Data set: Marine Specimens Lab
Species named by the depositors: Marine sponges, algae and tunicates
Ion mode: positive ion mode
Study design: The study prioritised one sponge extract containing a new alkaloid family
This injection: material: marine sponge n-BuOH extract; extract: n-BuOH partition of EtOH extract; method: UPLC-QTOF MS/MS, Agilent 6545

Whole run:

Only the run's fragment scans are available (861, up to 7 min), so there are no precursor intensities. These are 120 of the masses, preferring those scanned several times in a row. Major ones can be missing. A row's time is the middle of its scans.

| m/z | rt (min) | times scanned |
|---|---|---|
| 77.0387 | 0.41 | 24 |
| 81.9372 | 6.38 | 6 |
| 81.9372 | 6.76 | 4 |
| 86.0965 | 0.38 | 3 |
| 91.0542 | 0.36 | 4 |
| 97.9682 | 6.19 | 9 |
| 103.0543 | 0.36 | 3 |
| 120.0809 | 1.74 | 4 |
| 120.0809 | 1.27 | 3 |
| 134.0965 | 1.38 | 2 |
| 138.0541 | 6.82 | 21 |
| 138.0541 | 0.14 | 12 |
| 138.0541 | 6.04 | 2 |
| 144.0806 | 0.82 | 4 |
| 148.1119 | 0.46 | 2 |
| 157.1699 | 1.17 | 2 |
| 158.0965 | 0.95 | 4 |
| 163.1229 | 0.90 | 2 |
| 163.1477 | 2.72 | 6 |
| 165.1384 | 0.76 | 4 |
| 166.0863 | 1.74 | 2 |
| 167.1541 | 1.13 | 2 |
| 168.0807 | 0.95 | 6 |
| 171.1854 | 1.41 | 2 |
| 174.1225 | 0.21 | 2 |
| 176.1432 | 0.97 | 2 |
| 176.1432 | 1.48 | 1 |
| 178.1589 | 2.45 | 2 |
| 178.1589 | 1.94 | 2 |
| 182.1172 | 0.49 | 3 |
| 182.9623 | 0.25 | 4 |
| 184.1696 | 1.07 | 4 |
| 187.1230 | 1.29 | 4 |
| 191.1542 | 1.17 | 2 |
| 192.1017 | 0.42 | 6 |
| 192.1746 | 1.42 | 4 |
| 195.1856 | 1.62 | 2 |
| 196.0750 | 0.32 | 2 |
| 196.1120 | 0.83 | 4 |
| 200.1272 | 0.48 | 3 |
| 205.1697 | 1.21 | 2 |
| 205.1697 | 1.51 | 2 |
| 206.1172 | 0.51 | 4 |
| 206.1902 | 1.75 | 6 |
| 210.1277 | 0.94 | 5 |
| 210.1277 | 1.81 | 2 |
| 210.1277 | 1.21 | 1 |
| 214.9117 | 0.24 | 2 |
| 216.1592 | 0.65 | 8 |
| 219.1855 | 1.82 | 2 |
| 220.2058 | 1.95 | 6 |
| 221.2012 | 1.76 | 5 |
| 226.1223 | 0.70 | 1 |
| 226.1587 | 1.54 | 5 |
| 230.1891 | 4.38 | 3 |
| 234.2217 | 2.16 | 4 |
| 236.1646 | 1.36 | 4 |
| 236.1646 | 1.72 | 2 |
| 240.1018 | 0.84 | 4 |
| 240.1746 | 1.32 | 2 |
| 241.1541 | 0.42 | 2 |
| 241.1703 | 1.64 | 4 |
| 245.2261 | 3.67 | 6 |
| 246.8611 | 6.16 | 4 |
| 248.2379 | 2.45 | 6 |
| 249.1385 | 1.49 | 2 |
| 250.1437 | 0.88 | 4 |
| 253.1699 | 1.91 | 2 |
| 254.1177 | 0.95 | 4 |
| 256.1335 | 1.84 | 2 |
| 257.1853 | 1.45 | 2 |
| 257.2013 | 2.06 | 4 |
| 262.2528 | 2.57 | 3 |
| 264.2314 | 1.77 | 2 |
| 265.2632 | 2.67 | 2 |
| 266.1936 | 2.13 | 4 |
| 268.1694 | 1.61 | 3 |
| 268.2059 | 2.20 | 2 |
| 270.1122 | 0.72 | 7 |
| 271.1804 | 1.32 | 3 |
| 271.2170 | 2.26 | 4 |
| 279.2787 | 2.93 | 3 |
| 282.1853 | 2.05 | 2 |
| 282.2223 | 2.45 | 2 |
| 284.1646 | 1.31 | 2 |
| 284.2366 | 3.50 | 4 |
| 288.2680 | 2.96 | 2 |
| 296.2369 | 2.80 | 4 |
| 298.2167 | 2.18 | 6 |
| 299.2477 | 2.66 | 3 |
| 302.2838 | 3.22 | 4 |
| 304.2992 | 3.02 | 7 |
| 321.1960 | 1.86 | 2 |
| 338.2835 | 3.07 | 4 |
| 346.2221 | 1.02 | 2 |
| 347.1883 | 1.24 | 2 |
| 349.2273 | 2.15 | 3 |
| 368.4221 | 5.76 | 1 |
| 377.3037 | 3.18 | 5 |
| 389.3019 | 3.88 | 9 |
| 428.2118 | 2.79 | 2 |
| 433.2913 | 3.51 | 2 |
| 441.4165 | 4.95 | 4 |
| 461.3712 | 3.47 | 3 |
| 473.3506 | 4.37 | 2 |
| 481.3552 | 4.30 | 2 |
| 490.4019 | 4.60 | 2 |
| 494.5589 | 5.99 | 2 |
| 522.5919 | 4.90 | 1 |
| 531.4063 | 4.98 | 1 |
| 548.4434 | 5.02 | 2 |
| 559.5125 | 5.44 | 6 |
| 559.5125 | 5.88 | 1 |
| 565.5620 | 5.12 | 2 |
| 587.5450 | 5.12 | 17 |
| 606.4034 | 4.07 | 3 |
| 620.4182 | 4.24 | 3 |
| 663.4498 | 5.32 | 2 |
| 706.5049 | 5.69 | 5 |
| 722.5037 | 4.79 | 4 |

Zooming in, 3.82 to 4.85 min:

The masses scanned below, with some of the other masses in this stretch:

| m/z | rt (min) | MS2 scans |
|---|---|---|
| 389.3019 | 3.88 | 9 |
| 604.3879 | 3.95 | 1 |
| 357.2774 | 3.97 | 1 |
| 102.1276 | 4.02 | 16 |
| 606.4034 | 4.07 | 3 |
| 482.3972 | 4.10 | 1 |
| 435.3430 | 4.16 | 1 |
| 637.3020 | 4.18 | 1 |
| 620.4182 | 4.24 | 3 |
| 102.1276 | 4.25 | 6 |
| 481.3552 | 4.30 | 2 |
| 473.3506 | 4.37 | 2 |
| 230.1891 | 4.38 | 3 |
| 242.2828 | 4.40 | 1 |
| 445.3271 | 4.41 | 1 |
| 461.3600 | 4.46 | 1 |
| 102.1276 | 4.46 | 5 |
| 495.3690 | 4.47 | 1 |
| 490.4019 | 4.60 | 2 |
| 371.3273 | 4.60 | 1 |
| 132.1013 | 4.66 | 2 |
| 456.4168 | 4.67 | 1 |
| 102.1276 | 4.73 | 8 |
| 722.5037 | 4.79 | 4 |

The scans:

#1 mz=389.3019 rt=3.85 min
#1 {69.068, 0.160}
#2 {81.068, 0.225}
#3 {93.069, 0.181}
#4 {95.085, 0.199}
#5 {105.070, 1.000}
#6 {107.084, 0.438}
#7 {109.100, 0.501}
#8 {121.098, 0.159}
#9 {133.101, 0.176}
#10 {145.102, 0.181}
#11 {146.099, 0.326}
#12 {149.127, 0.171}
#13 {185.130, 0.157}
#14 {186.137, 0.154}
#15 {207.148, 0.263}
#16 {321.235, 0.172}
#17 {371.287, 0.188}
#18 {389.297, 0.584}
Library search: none. Tentative formulas, best first: C20H41N2O5+, score 0.10. By mass alone: 149.127 C6H17N2O2+, 133.101 C10H13+, 105.070 C8H9+, 95.085 C7H11+.

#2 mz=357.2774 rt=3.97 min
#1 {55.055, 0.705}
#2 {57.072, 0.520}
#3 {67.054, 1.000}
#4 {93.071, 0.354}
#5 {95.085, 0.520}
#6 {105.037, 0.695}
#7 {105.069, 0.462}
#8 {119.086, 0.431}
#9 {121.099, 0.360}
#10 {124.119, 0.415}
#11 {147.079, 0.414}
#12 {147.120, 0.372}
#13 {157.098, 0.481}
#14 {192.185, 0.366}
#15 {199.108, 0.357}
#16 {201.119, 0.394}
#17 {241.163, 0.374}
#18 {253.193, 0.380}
Tentative composition C24H37O2+. Much of the strong signal is not assigned to this ion.

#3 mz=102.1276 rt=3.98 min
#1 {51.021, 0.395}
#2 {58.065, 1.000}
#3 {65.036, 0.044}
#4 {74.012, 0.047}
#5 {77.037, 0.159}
Likely formula C6H15N ([M+H]+, ion C6H16N+). Confidence 0.96. Likely class: Organonitrogen compounds.
Candidates for C6H15N [M+H]+, with the chance of each:
Triethylamine, CCN(CC)CC: 0.38
Dipropylamine, CCCNCCC: 0.10
1,3-Dimethylbutylamine, CC(C)CC(C)N: 0.10
N,N-dimethylbutylamine, CCCCN(C)C: 0.08
none of these: 0.34
Annotated peaks:
58.065 = C3H8N+ (loss of C3H8)

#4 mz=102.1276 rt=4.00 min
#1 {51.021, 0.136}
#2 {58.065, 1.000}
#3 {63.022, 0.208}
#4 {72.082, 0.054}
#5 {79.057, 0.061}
Likely formula C6H15N ([M+H]+, ion C6H16N+). Confidence 0.98. Likely class: Organonitrogen compounds.
Candidates for C6H15N [M+H]+, with the chance of each:
Triethylamine, CCN(CC)CC: 0.38
Dipropylamine, CCCNCCC: 0.09
N,N-dimethylbutylamine, CCCCN(C)C: 0.07
hexylamine, CCCCCCN: 0.07
none of these: 0.39
Annotated peaks:
58.065 = C3H8N+ (loss of C3H8)

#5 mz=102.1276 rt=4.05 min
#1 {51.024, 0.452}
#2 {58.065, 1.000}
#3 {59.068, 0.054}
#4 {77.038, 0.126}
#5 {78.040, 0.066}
Likely formula C6H15N ([M+H]+, ion C6H16N+). Confidence 0.96. Likely class: Organonitrogen compounds.
Candidates for C6H15N [M+H]+, with the chance of each:
Triethylamine, CCN(CC)CC: 0.38
Dipropylamine, CCCNCCC: 0.10
1,3-Dimethylbutylamine, CC(C)CC(C)N: 0.09
N,N-dimethylbutylamine, CCCCN(C)C: 0.08
none of these: 0.35
Annotated peaks:
58.065 = C3H8N+ (loss of C3H8)

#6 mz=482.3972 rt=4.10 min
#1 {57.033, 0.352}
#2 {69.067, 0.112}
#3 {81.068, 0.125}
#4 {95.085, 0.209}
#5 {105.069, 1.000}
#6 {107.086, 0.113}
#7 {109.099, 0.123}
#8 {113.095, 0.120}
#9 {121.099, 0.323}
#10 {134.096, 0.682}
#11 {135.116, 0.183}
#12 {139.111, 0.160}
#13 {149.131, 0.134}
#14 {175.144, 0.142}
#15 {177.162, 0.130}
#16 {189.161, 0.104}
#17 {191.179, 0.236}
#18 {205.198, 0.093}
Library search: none. No confident formula. By mass alone: 107.086 C8H11+, 57.033 C3H5O+.

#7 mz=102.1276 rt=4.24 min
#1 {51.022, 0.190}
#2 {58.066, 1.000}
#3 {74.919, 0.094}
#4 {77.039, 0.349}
Likely formula C6H15N ([M+H]+, ion C6H16N+). Confidence 0.92. Likely class: Organonitrogen compounds.
Candidates, with the chance of each:
Triethylamine, CCN(CC)CC as [M+H]+: 0.40
trimethyl(propyl)azanium, CCC[N+](C)(C)C as [M]+: 0.22
N,N-dimethylbutylamine, CCCCN(C)C as [M+H]+: 0.05
diethyl(dimethyl)azanium, CC[N+](C)(C)CC as [M]+: 0.04
none of these: 0.29
Annotated peaks:
58.066 = C3H8N+ (loss of C3H8)

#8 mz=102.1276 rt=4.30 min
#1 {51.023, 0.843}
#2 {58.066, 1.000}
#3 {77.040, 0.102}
Likely formula C6H15N ([M+H]+, ion C6H16N+). Confidence 0.88. Likely class: Organonitrogen compounds.
Candidates, with the chance of each:
Triethylamine, CCN(CC)CC as [M+H]+: 0.41
trimethyl(propyl)azanium, CCC[N+](C)(C)C as [M]+: 0.06
N,N-dimethylbutylamine, CCCCN(C)C as [M+H]+: 0.05
hexylamine, CCCCCCN as [M+H]+: 0.03
none of these: 0.45
Annotated peaks:
58.066 = C3H8N+ (loss of C3H8)

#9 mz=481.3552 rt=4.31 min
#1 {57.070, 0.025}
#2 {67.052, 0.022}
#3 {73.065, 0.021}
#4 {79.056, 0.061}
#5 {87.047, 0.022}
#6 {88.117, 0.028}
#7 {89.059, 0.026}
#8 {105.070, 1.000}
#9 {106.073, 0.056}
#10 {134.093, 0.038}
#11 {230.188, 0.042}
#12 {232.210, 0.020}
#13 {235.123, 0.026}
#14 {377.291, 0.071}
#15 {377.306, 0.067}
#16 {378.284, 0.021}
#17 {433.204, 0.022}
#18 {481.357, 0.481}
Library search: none. No confident formula. By mass alone: 105.070 C8H9+, 79.056 C6H7+.

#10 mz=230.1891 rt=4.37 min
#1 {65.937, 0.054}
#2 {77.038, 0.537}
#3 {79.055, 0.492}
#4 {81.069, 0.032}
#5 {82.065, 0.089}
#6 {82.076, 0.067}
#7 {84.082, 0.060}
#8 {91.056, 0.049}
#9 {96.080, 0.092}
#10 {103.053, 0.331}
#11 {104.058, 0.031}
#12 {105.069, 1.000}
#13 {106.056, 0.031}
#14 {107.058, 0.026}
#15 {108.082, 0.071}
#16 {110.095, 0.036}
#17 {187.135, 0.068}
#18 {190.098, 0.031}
The ion is C16H24N+. Confidence 0.96.
Annotated peaks:
108.082 = C7H10N+
105.069 = C8H9+
103.053 = C8H7+
96.080 = C6H10N+
84.082 = C5H10N+
82.065 = C5H8N+
79.055 = C6H7+
77.038 = C6H5+

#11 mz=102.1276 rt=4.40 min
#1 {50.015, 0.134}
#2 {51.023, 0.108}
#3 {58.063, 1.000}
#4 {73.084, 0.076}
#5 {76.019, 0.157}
The ion is C6H16N+. Much of the strong signal is not assigned to this ion.

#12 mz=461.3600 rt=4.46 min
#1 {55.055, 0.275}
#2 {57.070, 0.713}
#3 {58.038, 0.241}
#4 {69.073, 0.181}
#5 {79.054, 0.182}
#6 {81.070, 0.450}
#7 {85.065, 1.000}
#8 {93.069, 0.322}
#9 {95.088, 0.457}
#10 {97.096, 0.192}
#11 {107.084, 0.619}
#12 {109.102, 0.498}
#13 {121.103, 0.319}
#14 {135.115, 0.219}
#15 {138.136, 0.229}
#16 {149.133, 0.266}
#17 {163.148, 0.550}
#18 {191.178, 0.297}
Tentative composition C29H49O4+. Another ion of the same compound would help confirm this. Confidence 0.53.
Annotated peaks:
191.178 = C14H23+
163.148 = C12H19+
149.133 = C11H17+
135.115 = C10H15+
109.102 = C8H13+
107.084 = C8H11+
93.069 = C7H9+
85.065 = C5H9O+
81.070 = C6H9+
79.054 = C6H7+
57.070 = C4H9+
55.055 = C4H7+

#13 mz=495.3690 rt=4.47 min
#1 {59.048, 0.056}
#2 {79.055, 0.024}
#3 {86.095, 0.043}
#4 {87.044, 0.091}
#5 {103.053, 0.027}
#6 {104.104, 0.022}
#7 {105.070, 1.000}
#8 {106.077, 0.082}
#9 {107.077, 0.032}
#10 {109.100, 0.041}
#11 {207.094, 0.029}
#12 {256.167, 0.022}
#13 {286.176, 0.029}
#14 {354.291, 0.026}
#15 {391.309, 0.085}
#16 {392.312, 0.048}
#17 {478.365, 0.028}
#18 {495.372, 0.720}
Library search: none. No confident formula. By mass alone: 105.070 C8H9+, 87.044 C4H7O2+, 59.048 C3H7O+.

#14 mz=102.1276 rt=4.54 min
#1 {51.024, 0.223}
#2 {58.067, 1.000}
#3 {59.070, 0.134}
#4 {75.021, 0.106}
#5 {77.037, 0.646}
The ion is C6H16N+. A better scan would help confirm this. Much of the strong signal is not assigned to this ion.

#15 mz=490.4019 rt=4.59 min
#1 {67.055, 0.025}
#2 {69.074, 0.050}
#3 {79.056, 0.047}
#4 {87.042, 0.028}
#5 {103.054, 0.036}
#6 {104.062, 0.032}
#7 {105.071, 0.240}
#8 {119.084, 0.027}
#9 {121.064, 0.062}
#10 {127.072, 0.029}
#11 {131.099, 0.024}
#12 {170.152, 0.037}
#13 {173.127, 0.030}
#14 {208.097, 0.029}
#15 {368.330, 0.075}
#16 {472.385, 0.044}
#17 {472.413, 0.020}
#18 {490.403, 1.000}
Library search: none. No confident formula. By mass alone: 103.054 C8H7+, 67.055 C5H7+.

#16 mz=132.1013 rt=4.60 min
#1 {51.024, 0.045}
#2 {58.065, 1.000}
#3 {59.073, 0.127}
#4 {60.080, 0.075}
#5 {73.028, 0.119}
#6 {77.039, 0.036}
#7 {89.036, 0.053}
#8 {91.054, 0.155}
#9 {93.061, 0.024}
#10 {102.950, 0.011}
Likely Beta-alanine betaine, C[N+](C)(C)CCC(=O)[O-] or a close isomer (C6H13NO2, [M+H]+). Confidence 0.74. Likely class: Organonitrogen compounds.
Annotated peaks:
73.028 = C3H5O2+ (loss of C3H9N)
60.080 = C3H10N+ protonated trimethylamine
58.065 = C3H8N+ dimethyliminium
51.024 = C4H3+

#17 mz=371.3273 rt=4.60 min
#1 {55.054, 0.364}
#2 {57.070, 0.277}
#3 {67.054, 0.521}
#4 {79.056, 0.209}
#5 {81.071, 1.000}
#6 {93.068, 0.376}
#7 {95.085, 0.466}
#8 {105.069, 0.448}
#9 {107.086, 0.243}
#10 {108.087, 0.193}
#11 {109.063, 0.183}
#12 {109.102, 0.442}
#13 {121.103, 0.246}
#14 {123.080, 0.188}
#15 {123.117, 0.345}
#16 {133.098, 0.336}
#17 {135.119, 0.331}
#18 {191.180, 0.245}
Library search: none. Tentative formulas, best first: C26H43O+, score 0.25; C21H43N2O3+, score 0.13. By mass alone: 123.117 C9H15+, 109.102 C8H13+, 107.086 C8H11+, 81.071 C6H9+, 79.056 C6H7+, 67.054 C5H7+, 57.070 C4H9+, 55.054 C4H7+.

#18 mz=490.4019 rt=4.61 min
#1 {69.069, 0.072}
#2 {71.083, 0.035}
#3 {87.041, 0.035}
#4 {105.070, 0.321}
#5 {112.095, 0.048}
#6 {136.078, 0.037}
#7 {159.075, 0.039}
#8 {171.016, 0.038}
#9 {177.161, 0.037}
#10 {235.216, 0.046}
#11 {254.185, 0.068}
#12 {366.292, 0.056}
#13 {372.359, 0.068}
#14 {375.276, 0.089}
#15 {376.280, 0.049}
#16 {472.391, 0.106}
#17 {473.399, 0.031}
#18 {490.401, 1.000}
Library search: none. Tentative formulas, best first: C29H52N3O3+, score 0.08. Neutral losses: H2O to 472.391. By mass alone: 105.070 C8H9+, 69.069 C5H9+.

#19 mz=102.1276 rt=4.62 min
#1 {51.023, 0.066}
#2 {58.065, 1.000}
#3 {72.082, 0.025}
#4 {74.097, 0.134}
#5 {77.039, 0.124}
[M+H]+ of C6H15N; best candidate, uncertain: Triethylamine, CCN(CC)CC. Confidence 0.62. Likely class: Organonitrogen compounds.
Candidates for C6H15N [M+H]+, with the chance of each:
Triethylamine, CCN(CC)CC: 0.62
none of these: 0.38
Annotated peaks:
74.097 = C4H12N+ (loss of C2H4)
58.065 = C3H8N+ (loss of C3H8)

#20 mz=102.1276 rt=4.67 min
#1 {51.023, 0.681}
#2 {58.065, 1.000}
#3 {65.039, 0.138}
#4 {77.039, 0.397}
Likely formula C6H15N ([M+H]+, ion C6H16N+).

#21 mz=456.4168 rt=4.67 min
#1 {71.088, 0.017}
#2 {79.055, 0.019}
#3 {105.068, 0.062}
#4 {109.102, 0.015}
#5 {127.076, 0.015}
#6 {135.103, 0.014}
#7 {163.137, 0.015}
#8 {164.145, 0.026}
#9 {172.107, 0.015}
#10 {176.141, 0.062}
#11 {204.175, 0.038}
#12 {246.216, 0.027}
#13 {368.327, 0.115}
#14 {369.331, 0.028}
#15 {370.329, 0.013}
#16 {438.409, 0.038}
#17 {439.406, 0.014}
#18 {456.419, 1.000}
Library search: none. No confident formula. Neutral losses: H2O to 438.409. By mass alone: 109.102 C8H13+, 79.055 C6H7+.

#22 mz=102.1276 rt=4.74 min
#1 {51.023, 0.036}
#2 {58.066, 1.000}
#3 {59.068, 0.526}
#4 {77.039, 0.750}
Likely formula C6H15N ([M+H]+, ion C6H16N+). Much of the strong signal is not assigned to this ion.

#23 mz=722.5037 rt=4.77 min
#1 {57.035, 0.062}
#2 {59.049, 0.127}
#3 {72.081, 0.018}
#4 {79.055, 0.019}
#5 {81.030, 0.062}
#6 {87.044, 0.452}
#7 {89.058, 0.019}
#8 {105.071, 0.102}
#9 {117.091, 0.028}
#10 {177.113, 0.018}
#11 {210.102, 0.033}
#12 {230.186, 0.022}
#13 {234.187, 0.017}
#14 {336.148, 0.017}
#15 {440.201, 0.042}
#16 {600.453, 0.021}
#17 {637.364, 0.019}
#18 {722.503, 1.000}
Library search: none. No confident formula. By mass alone: 87.044 C4H7O2+, 59.049 C3H7O+, 57.035 C3H5O+.

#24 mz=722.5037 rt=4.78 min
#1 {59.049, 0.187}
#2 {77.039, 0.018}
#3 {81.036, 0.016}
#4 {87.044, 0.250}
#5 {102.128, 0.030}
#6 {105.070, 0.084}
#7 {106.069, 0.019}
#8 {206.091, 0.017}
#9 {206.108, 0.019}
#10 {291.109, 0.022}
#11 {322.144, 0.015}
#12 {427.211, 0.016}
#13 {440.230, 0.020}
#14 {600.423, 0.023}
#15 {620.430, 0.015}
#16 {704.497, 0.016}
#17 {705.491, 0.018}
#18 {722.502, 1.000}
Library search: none. Tentative formulas, best first: C43H68N3O6+, score 0.13. By mass alone: 105.070 C8H9+, 102.128 C6H16N+, 87.044 C4H7O2+, 77.039 C6H5+, 59.049 C3H7O+.

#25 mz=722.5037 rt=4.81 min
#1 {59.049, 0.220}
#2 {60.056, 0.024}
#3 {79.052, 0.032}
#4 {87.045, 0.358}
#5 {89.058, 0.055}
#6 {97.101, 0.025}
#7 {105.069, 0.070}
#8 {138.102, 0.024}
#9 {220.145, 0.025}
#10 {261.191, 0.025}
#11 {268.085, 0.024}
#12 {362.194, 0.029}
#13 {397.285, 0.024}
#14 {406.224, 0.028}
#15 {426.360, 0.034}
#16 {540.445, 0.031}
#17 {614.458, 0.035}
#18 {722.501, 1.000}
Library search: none. No confident formula. By mass alone: 97.101 C7H13+, 89.058 C4H9O2+, 87.045 C4H7O2+, 59.049 C3H7O+.

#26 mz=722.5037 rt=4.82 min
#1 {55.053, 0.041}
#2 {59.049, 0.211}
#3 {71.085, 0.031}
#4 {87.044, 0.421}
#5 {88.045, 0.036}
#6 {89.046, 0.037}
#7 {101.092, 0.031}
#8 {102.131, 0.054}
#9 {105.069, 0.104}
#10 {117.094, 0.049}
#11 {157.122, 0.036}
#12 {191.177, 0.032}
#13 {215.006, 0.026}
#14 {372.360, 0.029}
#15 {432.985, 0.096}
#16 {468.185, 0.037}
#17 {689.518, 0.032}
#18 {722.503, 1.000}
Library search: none. No confident formula. By mass alone: 87.044 C4H7O2+, 71.085 C5H11+, 59.049 C3H7O+, 55.053 C4H7+.

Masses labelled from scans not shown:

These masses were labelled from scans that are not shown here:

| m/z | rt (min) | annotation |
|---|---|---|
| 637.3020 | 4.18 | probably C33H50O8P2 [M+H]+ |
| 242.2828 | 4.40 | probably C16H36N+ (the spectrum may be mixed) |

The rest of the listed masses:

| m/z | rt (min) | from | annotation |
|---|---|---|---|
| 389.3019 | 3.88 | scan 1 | no label |
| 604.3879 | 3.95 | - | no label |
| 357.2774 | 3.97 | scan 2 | tentatively C24H37O2+ (the spectrum may be mixed) |
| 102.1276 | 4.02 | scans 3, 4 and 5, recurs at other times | probably C6H15N [M+H]+ (perhaps background, or a peak's tail) |
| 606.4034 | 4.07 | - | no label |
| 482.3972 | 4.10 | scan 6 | no label |
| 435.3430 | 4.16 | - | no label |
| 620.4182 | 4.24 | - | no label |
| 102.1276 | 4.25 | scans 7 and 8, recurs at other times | probably C6H15N [M+H]+ (perhaps background, or a peak's tail) |
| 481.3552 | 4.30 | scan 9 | no label |
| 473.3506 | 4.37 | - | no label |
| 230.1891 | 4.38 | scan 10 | C16H24N+ |
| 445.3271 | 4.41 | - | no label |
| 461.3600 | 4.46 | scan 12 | tentatively C29H49O4+ |
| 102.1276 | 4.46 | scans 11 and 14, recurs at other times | probably C6H16N+ (the spectrum may be mixed) (perhaps background, or a peak's tail) |
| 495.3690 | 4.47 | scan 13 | no label |
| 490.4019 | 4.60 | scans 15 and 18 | no label |
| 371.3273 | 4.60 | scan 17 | no label |
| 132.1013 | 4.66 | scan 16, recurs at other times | likely Beta-alanine betaine or an isomer, C6H13NO2 [M+H]+ (perhaps background, or a peak's tail) |
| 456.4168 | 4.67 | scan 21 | no label |
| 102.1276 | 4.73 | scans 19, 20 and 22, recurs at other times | tentatively Triethylamine, C6H15N [M+H]+, usually a lab contaminant (perhaps background, or a peak's tail) |
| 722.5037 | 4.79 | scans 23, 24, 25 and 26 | no label |